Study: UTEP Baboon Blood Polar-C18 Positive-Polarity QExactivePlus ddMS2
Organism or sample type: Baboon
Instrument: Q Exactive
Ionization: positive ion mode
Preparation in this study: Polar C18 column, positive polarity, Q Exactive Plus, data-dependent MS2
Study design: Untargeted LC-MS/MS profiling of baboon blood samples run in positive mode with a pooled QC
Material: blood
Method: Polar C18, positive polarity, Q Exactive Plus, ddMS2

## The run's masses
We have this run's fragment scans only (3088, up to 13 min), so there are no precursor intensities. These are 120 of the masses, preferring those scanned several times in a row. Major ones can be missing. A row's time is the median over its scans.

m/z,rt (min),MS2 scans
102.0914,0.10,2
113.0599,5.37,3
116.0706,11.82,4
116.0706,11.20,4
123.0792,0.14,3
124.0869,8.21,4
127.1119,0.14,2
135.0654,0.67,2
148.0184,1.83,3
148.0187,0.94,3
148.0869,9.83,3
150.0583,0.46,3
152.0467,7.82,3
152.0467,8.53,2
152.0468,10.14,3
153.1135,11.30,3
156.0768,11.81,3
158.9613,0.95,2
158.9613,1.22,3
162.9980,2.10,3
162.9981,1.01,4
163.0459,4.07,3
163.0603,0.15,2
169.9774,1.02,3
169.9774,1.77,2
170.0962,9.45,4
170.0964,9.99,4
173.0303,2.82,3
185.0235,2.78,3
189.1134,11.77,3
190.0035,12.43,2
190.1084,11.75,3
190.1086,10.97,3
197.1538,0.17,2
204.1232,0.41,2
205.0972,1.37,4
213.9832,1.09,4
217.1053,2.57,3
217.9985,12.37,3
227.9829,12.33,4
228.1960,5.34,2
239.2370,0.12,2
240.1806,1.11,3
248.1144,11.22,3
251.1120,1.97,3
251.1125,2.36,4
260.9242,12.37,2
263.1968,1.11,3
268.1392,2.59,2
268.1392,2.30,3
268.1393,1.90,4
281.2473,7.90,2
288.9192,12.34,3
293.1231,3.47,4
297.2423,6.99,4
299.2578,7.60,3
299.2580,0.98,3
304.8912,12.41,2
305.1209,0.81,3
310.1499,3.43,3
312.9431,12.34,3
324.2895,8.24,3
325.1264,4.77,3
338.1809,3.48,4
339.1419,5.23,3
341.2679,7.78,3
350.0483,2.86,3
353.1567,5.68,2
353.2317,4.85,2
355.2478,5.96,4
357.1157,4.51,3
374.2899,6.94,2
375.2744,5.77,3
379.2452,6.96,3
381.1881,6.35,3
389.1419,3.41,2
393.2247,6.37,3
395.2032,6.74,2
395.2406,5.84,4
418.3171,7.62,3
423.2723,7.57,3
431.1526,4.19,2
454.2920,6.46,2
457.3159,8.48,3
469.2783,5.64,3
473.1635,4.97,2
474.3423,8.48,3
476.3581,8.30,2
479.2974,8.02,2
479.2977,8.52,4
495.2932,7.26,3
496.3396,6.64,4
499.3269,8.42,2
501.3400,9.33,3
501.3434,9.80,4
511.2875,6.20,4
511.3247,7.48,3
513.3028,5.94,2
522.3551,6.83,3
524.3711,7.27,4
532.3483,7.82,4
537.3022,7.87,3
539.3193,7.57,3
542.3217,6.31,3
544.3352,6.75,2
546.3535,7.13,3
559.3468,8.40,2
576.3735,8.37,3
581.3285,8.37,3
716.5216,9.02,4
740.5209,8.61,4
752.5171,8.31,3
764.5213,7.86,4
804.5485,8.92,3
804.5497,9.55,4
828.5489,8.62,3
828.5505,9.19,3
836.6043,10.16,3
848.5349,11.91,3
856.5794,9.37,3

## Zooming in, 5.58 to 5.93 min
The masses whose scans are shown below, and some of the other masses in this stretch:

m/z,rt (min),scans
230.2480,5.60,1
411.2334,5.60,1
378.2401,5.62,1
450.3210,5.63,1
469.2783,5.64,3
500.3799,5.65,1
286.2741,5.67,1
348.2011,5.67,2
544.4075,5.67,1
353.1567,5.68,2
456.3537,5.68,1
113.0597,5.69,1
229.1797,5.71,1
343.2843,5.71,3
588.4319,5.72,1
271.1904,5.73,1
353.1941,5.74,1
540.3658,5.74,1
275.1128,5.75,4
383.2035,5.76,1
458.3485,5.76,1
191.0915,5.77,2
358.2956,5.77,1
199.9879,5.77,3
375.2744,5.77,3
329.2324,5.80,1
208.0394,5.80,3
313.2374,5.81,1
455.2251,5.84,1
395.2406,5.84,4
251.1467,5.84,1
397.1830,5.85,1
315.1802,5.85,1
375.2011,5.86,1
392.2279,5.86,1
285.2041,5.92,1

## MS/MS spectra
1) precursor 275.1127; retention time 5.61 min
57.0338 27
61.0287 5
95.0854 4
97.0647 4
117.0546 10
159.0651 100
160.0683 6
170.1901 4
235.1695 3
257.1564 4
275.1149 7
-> Tentative composition C12H19O7+. The call may need more than this one scan. (p = 0.71).
Assigned peaks:
  57.0338 C3H5O+
  61.0287 C2H5O2+
  117.0546 C5H9O3+ (loss of C7H10O4)
  159.0651 C7H11O4+ (loss of C5H8O3)
  275.1149 C12H19O7+ (precursor)

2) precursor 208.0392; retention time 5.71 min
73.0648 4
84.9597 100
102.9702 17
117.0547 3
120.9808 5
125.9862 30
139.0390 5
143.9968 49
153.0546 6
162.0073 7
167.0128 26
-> Probably not a sample metabolite as such: calcium adduct ion, CaC7H10N3O2+. (p = 0.63)

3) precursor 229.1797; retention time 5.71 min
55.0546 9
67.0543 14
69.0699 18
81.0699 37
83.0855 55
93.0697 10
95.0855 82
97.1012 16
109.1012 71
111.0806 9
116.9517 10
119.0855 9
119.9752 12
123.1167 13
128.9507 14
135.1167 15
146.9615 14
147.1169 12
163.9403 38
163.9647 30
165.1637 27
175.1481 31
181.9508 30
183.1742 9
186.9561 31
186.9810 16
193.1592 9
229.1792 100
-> C13H25O3+; most likely C13H24O3 as [M+H]+. No structure assigned. (p = 0.85).
Candidates for C13H24O3 [M+H]+, with the chance of each:
  12-keto tridecanoic acid, CC(=O)CCCCCCCCCCC(=O)O 0.15
  none of these 0.85
Assigned peaks:
  55.0546 C4H7+ (loss of C9H18O3)
  67.0543 C5H7+ (loss of C8H18O3)
  69.0699 C5H9+ (loss of C8H16O3)
  81.0699 C6H9+ (loss of C7H16O3)
  83.0855 C6H11+ (loss of C7H14O3)
  93.0697 C7H9+
  95.0855 C7H11+ (loss of C6H14O3)
  97.1012 C7H13+ (loss of C6H12O3)
  109.1012 C8H13+ (loss of C5H12O3)
  111.0806 C7H11O+ (loss of C6H14O2)
  119.0855 C9H11+
  123.1167 C9H15+ (loss of C4H10O3)
  135.1167 C10H15+
  147.1169 C11H15+
  165.1637 C12H21+ (loss of CH2O2 + H2O)
  175.1481 C13H19+ (loss of 3 H2O)
  183.1742 C12H23O+ (loss of CH2O2)
  193.1592 C13H21O+ (loss of 2 H2O)
  229.1792 C13H25O3+ (precursor)

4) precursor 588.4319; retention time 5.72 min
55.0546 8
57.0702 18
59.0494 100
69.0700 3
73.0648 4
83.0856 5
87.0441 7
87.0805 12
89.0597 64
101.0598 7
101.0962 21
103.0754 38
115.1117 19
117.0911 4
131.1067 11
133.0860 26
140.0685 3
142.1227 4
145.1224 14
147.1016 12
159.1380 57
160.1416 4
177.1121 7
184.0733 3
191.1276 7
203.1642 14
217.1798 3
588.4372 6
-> C28H62NO11+; most likely C28H58O11 as [M+NH4]+. No structure assigned. (p = 0.81). Class: Organooxygen compounds.
Candidates for C28H58O11 [M+NH4]+, with the chance of each:
  CCCCOCCOCCOCCOCCOCCOCCOCCOCCOCCOCCOCCCC 0.22
  none of these 0.78
Assigned peaks:
  55.0546 C4H7+
  57.0702 C4H9+
  59.0494 C3H7O+
  83.0856 C6H11+
  87.0441 C4H7O2+
  87.0805 C5H11O+
  89.0597 C4H9O2+
  101.0598 C5H9O2+
  101.0962 C6H13O+
  103.0754 C5H11O2+
  115.1117 C7H15O+
  117.0911 C6H13O2+
  131.1067 C7H15O2+
  133.0860 C6H13O3+
  145.1224 C8H17O2+
  147.1016 C7H15O3+
  159.1380 C9H19O2+
  177.1121 C8H17O4+
  191.1276 C9H19O4+
  203.1642 C11H23O3+
  588.4372 C28H62NO11+ (precursor)

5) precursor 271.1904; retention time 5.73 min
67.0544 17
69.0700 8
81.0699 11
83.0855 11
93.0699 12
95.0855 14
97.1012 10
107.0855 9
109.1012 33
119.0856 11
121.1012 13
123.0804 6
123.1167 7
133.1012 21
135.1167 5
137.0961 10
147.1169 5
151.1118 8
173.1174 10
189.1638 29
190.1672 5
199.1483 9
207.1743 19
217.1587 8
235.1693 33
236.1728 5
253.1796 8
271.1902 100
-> The ion is C15H27O4+. (p = 1.00). Class: Fatty Acyls.
Assigned peaks:
  67.0544 C5H7+
  69.0700 C5H9+
  81.0699 C6H9+ (loss of C9H18O4)
  83.0855 C6H11+ (loss of C9H16O4)
  93.0699 C7H9+ (loss of C8H18O4)
  95.0855 C7H11+ (loss of C8H16O4)
  97.1012 C7H13+ (loss of C8H14O4)
  107.0855 C8H11+ (loss of C7H16O4)
  109.1012 C8H13+ (loss of C7H14O4)
  119.0856 C9H11+
  121.1012 C9H13+ (loss of C6H14O4)
  123.0804 C8H11O+ (loss of C7H16O3)
  123.1167 C9H15+ (loss of C6H12O4)
  133.1012 C10H13+
  135.1167 C10H15+ (loss of C5H12O4)
  137.0961 C9H13O+ (loss of C6H14O3)
  147.1169 C11H15+
  151.1118 C10H15O+ (loss of C5H12O3)
  173.1174 C9H17O3+ (loss of C6H10O)
  189.1638 C14H21+
  199.1483 C15H19+
  207.1743 C14H23O+ (loss of CH2O2 + H2O)
  217.1587 C15H21O+ (loss of 3 H2O)
  235.1693 C15H23O2+ (loss of 2 H2O)
  253.1796 C15H25O3+ (loss of H2O)
  271.1902 C15H27O4+ (precursor)

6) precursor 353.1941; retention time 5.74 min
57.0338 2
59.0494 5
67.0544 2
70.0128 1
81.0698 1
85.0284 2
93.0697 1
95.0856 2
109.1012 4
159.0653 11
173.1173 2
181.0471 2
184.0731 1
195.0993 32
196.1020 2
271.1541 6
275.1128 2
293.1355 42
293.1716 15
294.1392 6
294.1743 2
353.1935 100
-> Low-mass fragments fit 173.1173 C9H17O3+, 159.0653 C7H11O4+, 109.1012 C8H13+, 85.0284 C4H5O2+, 59.0494 C3H7O+.

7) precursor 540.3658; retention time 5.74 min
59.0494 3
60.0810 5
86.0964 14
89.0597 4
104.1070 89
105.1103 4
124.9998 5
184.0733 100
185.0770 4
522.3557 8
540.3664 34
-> C26H55NO8P+; most likely C26H54NO8P as [M+H]+. No structure assigned. (p = 0.93). Class: Glycerophospholipids.
Assigned peaks:
  60.0810 C3H10N+
  86.0964 C5H12N+
  104.1070 C5H14NO+
  124.9998 C2H6O4P+
  184.0733 C5H15NO4P+
  522.3557 C26H53NO7P+ (loss of H2O)
  540.3664 C26H55NO8P+ (precursor)

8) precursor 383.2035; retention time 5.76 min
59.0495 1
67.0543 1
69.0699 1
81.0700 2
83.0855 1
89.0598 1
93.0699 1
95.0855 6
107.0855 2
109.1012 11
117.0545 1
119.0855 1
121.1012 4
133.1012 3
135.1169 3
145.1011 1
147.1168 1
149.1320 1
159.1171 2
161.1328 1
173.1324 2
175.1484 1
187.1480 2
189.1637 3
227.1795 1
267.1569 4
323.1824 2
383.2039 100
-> Candidate ion formulas, none certain: C18H32NaO7+ 0.23. Losses from the precursor: C2H4O2 to 323.1824. Low-mass fragments fit 173.1324 C13H17+, 161.1328 C12H17+, 159.1171 C12H15+, 149.1320 C11H17+, 147.1168 C11H15+, 145.1011 C11H13+, 135.1169 C10H15+, 133.1012 C10H13+, 121.1012 C9H13+, 119.0855 C9H11+, 117.0545 C5H9O3+, 109.1012 C8H13+, 107.0855 C8H11+, 95.0855 C7H11+, 93.0699 C7H9+, 89.0598 C4H9O2+, 83.0855 C6H11+, 81.0700 C6H9+, 69.0699 C5H9+, 67.0543 C5H7+, 59.0495 C3H7O+.

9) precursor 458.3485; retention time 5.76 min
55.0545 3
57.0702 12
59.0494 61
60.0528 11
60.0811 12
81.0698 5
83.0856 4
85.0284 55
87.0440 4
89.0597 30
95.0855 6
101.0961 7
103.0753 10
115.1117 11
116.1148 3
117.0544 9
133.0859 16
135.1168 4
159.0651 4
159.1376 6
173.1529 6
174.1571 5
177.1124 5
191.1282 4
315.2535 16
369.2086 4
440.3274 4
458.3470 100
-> [M+H]+ of CAR 18:1;O2, C25H47NO6 (rule-based lipid annotation).
Assigned peaks:
  55.0545 C4H7+
  57.0702 C4H9+
  59.0494 C3H7O+
  60.0811 C3H10N+
  81.0698 C6H9+
  83.0856 C6H11+
  85.0284 C4H5O2+
  87.0440 C4H7O2+
  95.0855 C7H11+
  101.0961 C6H13O+
  103.0753 C5H11O2+
  115.1117 C7H15O+
  117.0544 C5H9O3+
  135.1168 C10H15+
  159.0651 C7H11O4+
  159.1376 C9H19O2+
  173.1529 C10H21O2+
  191.1282 C9H19O4+
  315.2535 C18H35O4+ (loss of C7H13NO2)
  458.3470 C25H48NO6+ (precursor)

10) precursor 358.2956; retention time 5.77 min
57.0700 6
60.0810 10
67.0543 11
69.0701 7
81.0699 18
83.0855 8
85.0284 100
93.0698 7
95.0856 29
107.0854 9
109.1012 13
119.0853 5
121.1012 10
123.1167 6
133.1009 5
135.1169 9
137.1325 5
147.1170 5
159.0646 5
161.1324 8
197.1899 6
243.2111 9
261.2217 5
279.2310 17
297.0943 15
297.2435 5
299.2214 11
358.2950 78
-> Level 3: CAR 13:0 | C20H39NO4 | [M+H]+.
Assigned peaks:
  57.0700 C4H9+
  60.0810 C3H10N+
  67.0543 C5H7+
  69.0701 C5H9+
  81.0699 C6H9+
  83.0855 C6H11+
  85.0284 C4H5O2+
  93.0698 C7H9+
  95.0856 C7H11+
  107.0854 C8H11+
  109.1012 C8H13+
  119.0853 C9H11+
  121.1012 C9H13+
  123.1167 C9H15+
  133.1009 C10H13+
  135.1169 C10H15+
  137.1325 C10H17+
  147.1170 C11H15+
  159.0646 C7H11O4+ (loss of C13H29N)
  161.1324 C12H17+
  197.1899 C13H25O+ (loss of C7H15NO3)
  243.2111 C18H27+
  261.2217 C18H29O+
  279.2310 C18H31O2+
  297.2435 C18H33O3+ (loss of C2H7NO)
  299.2214 C17H31O4+ (loss of C3H9N)
  358.2950 C20H40NO4+ (precursor)

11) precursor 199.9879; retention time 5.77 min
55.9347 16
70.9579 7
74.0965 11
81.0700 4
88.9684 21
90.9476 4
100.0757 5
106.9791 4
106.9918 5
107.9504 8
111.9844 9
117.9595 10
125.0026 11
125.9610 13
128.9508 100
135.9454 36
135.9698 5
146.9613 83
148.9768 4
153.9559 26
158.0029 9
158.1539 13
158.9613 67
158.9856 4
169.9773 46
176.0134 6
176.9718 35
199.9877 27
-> Probably not a sample metabolite as such: iron adduct ion, FeC5H8N2O3+. (p = 0.93)

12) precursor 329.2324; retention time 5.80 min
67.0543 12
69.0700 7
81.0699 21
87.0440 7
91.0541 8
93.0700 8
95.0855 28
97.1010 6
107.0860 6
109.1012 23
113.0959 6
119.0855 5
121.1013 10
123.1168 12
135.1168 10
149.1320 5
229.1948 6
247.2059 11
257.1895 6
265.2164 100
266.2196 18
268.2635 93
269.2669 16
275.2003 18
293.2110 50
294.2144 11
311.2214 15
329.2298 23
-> Tentative composition C18H33O5+. (p = 0.83).
Assigned peaks:
  67.0543 C5H7+
  69.0700 C5H9+
  81.0699 C6H9+
  87.0440 C4H7O2+
  91.0541 C7H7+
  93.0700 C7H9+
  95.0855 C7H11+
  97.1010 C7H13+
  107.0860 C8H11+
  109.1012 C8H13+
  113.0959 C7H13O+
  119.0855 C9H11+
  121.1013 C9H13+
  123.1168 C9H15+
  135.1168 C10H15+ (loss of C8H18O5)
  149.1320 C11H17+ (loss of C7H16O5)
  229.1948 C17H25+
  247.2059 C17H27O+
  257.1895 C18H25O+
  265.2164 C17H29O2+ (loss of CH2O2 + H2O)
  275.2003 C18H27O2+ (loss of 3 H2O)
  293.2110 C18H29O3+ (loss of 2 H2O)
  311.2214 C18H31O4+ (loss of H2O)
  329.2298 C18H33O5+ (precursor)

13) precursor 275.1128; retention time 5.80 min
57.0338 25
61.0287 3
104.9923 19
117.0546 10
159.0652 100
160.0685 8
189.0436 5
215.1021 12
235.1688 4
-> Tentative composition C12H19O7+. The call may need more than this one scan. (p = 0.67).
Assigned peaks:
  57.0338 C3H5O+
  117.0546 C5H9O3+ (loss of C7H10O4)
  159.0652 C7H11O4+ (loss of C5H8O3)

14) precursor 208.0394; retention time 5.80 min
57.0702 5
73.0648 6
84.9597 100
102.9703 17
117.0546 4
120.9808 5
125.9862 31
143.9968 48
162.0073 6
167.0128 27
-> Probably not a sample metabolite as such: calcium adduct ion, CaC7H10N3O2+. (p = 0.63)

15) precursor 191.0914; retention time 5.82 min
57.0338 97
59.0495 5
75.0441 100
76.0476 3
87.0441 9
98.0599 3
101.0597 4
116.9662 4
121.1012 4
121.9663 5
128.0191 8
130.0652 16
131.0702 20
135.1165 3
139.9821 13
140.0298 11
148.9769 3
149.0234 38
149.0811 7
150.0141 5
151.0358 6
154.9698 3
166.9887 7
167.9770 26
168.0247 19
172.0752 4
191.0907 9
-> C8H15O5+; most likely C8H14O5 as [M+H]+. No structure assigned. (p = 0.78).
Assigned peaks:
  57.0338 C3H5O+ (loss of C5H10O4)
  59.0495 C3H7O+ (loss of C5H8O4)
  75.0441 C3H7O2+ (loss of C5H8O3)
  87.0441 C4H7O2+ (loss of C4H8O3)
  101.0597 C5H9O2+ (loss of C3H6O3)
  131.0702 C6H11O3+ (loss of C2H4O2)
  149.0811 C6H13O4+ (loss of C2H2O)
  191.0907 C8H15O5+ (precursor)

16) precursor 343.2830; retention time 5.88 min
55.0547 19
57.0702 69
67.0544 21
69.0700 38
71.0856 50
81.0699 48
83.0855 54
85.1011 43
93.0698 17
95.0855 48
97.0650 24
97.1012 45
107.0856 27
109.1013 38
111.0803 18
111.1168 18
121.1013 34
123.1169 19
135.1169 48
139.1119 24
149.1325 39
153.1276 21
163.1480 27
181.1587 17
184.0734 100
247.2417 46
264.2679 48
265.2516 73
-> Low-mass fragments fit 153.1276 C10H17O+, 139.1119 C9H15O+, 135.1169 C10H15+, 123.1169 C9H15+, 121.1013 C9H13+, 111.1168 C8H15+, 111.0803 C7H11O+, 109.1013 C8H13+, 107.0856 C8H11+, 97.1012 C7H13+, 97.0650 C6H9O+, 95.0855 C7H11+, 93.0698 C7H9+, 85.1011 C6H13+, 83.0855 C6H11+, 81.0699 C6H9+, 71.0856 C5H11+, 69.0700 C5H9+, 67.0544 C5H7+, 57.0702 C4H9+, 55.0547 C4H7+.

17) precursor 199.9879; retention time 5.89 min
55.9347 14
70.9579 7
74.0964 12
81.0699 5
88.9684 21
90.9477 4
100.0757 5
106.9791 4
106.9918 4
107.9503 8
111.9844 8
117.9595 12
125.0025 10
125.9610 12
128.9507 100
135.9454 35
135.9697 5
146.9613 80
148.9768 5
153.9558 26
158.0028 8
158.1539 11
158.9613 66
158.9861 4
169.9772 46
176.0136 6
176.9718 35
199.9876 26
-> Probably not a sample metabolite as such: iron adduct ion, FeC5H8N2O3+. (p = 0.93)

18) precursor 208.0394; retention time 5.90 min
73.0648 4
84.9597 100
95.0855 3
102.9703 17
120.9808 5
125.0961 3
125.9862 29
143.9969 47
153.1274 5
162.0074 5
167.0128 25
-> Probably not a sample metabolite as such: calcium adduct ion, CaC7H10N3O2+. (p = 0.63)

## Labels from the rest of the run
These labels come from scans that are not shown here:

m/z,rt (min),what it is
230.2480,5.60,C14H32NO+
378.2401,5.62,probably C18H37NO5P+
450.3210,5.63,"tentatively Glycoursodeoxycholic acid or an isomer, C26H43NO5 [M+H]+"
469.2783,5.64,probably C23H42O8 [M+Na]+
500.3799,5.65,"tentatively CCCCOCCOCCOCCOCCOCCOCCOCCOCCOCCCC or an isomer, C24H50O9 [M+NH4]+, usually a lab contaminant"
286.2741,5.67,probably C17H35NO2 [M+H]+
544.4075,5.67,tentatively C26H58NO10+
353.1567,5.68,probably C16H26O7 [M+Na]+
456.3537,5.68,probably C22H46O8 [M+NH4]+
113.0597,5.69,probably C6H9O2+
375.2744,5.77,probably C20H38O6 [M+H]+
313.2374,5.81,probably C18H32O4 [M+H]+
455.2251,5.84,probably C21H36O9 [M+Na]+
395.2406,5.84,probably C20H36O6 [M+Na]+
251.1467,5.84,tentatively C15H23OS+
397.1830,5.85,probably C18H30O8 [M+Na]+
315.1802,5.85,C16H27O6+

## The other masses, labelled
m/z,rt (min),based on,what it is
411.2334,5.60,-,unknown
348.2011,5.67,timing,probably [M+NH4]+ of the molecule that gives 353.1567 (C16H26O7)
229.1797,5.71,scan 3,probably C13H24O3 [M+H]+
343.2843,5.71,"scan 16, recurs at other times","unknown (perhaps background, or a peak's tail)"
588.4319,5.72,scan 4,probably C28H58O11 [M+NH4]+
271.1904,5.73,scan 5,C15H27O4+
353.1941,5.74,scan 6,unknown
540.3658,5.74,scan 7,probably C26H54NO8P [M+H]+
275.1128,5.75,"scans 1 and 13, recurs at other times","tentatively C12H19O7+ (perhaps background, or a peak's tail)"
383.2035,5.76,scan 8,unknown
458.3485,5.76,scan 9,"CAR 18:1;O2, C25H47NO6 [M+H]+"
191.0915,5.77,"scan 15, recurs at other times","probably C8H14O5 [M+H]+ (perhaps background, or a peak's tail)"
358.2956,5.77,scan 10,"CAR 13:0, C20H39NO4 [M+H]+"
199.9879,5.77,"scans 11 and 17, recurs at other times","probably an iron adduct ion (perhaps background, or a peak's tail)"
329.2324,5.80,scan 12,tentatively C18H33O5+
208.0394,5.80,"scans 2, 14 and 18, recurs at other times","probably a calcium adduct ion (perhaps background, or a peak's tail)"
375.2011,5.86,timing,probably [M+H]+ of the molecule that gives 397.1830 (C18H30O8)
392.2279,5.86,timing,probably [M+NH4]+ of the molecule that gives 397.1830 (C18H30O8)
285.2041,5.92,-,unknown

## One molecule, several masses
- At 5.68 min, 2 masses probably come from one molecule, C16H26O7: 353.1567 [M+Na]+ and 348.2011 [M+NH4]+.
- At 5.85 min, 3 masses probably come from one molecule, C18H30O8: 397.1830 [M+Na]+, 375.2011 [M+H]+ and 392.2279 [M+NH4]+.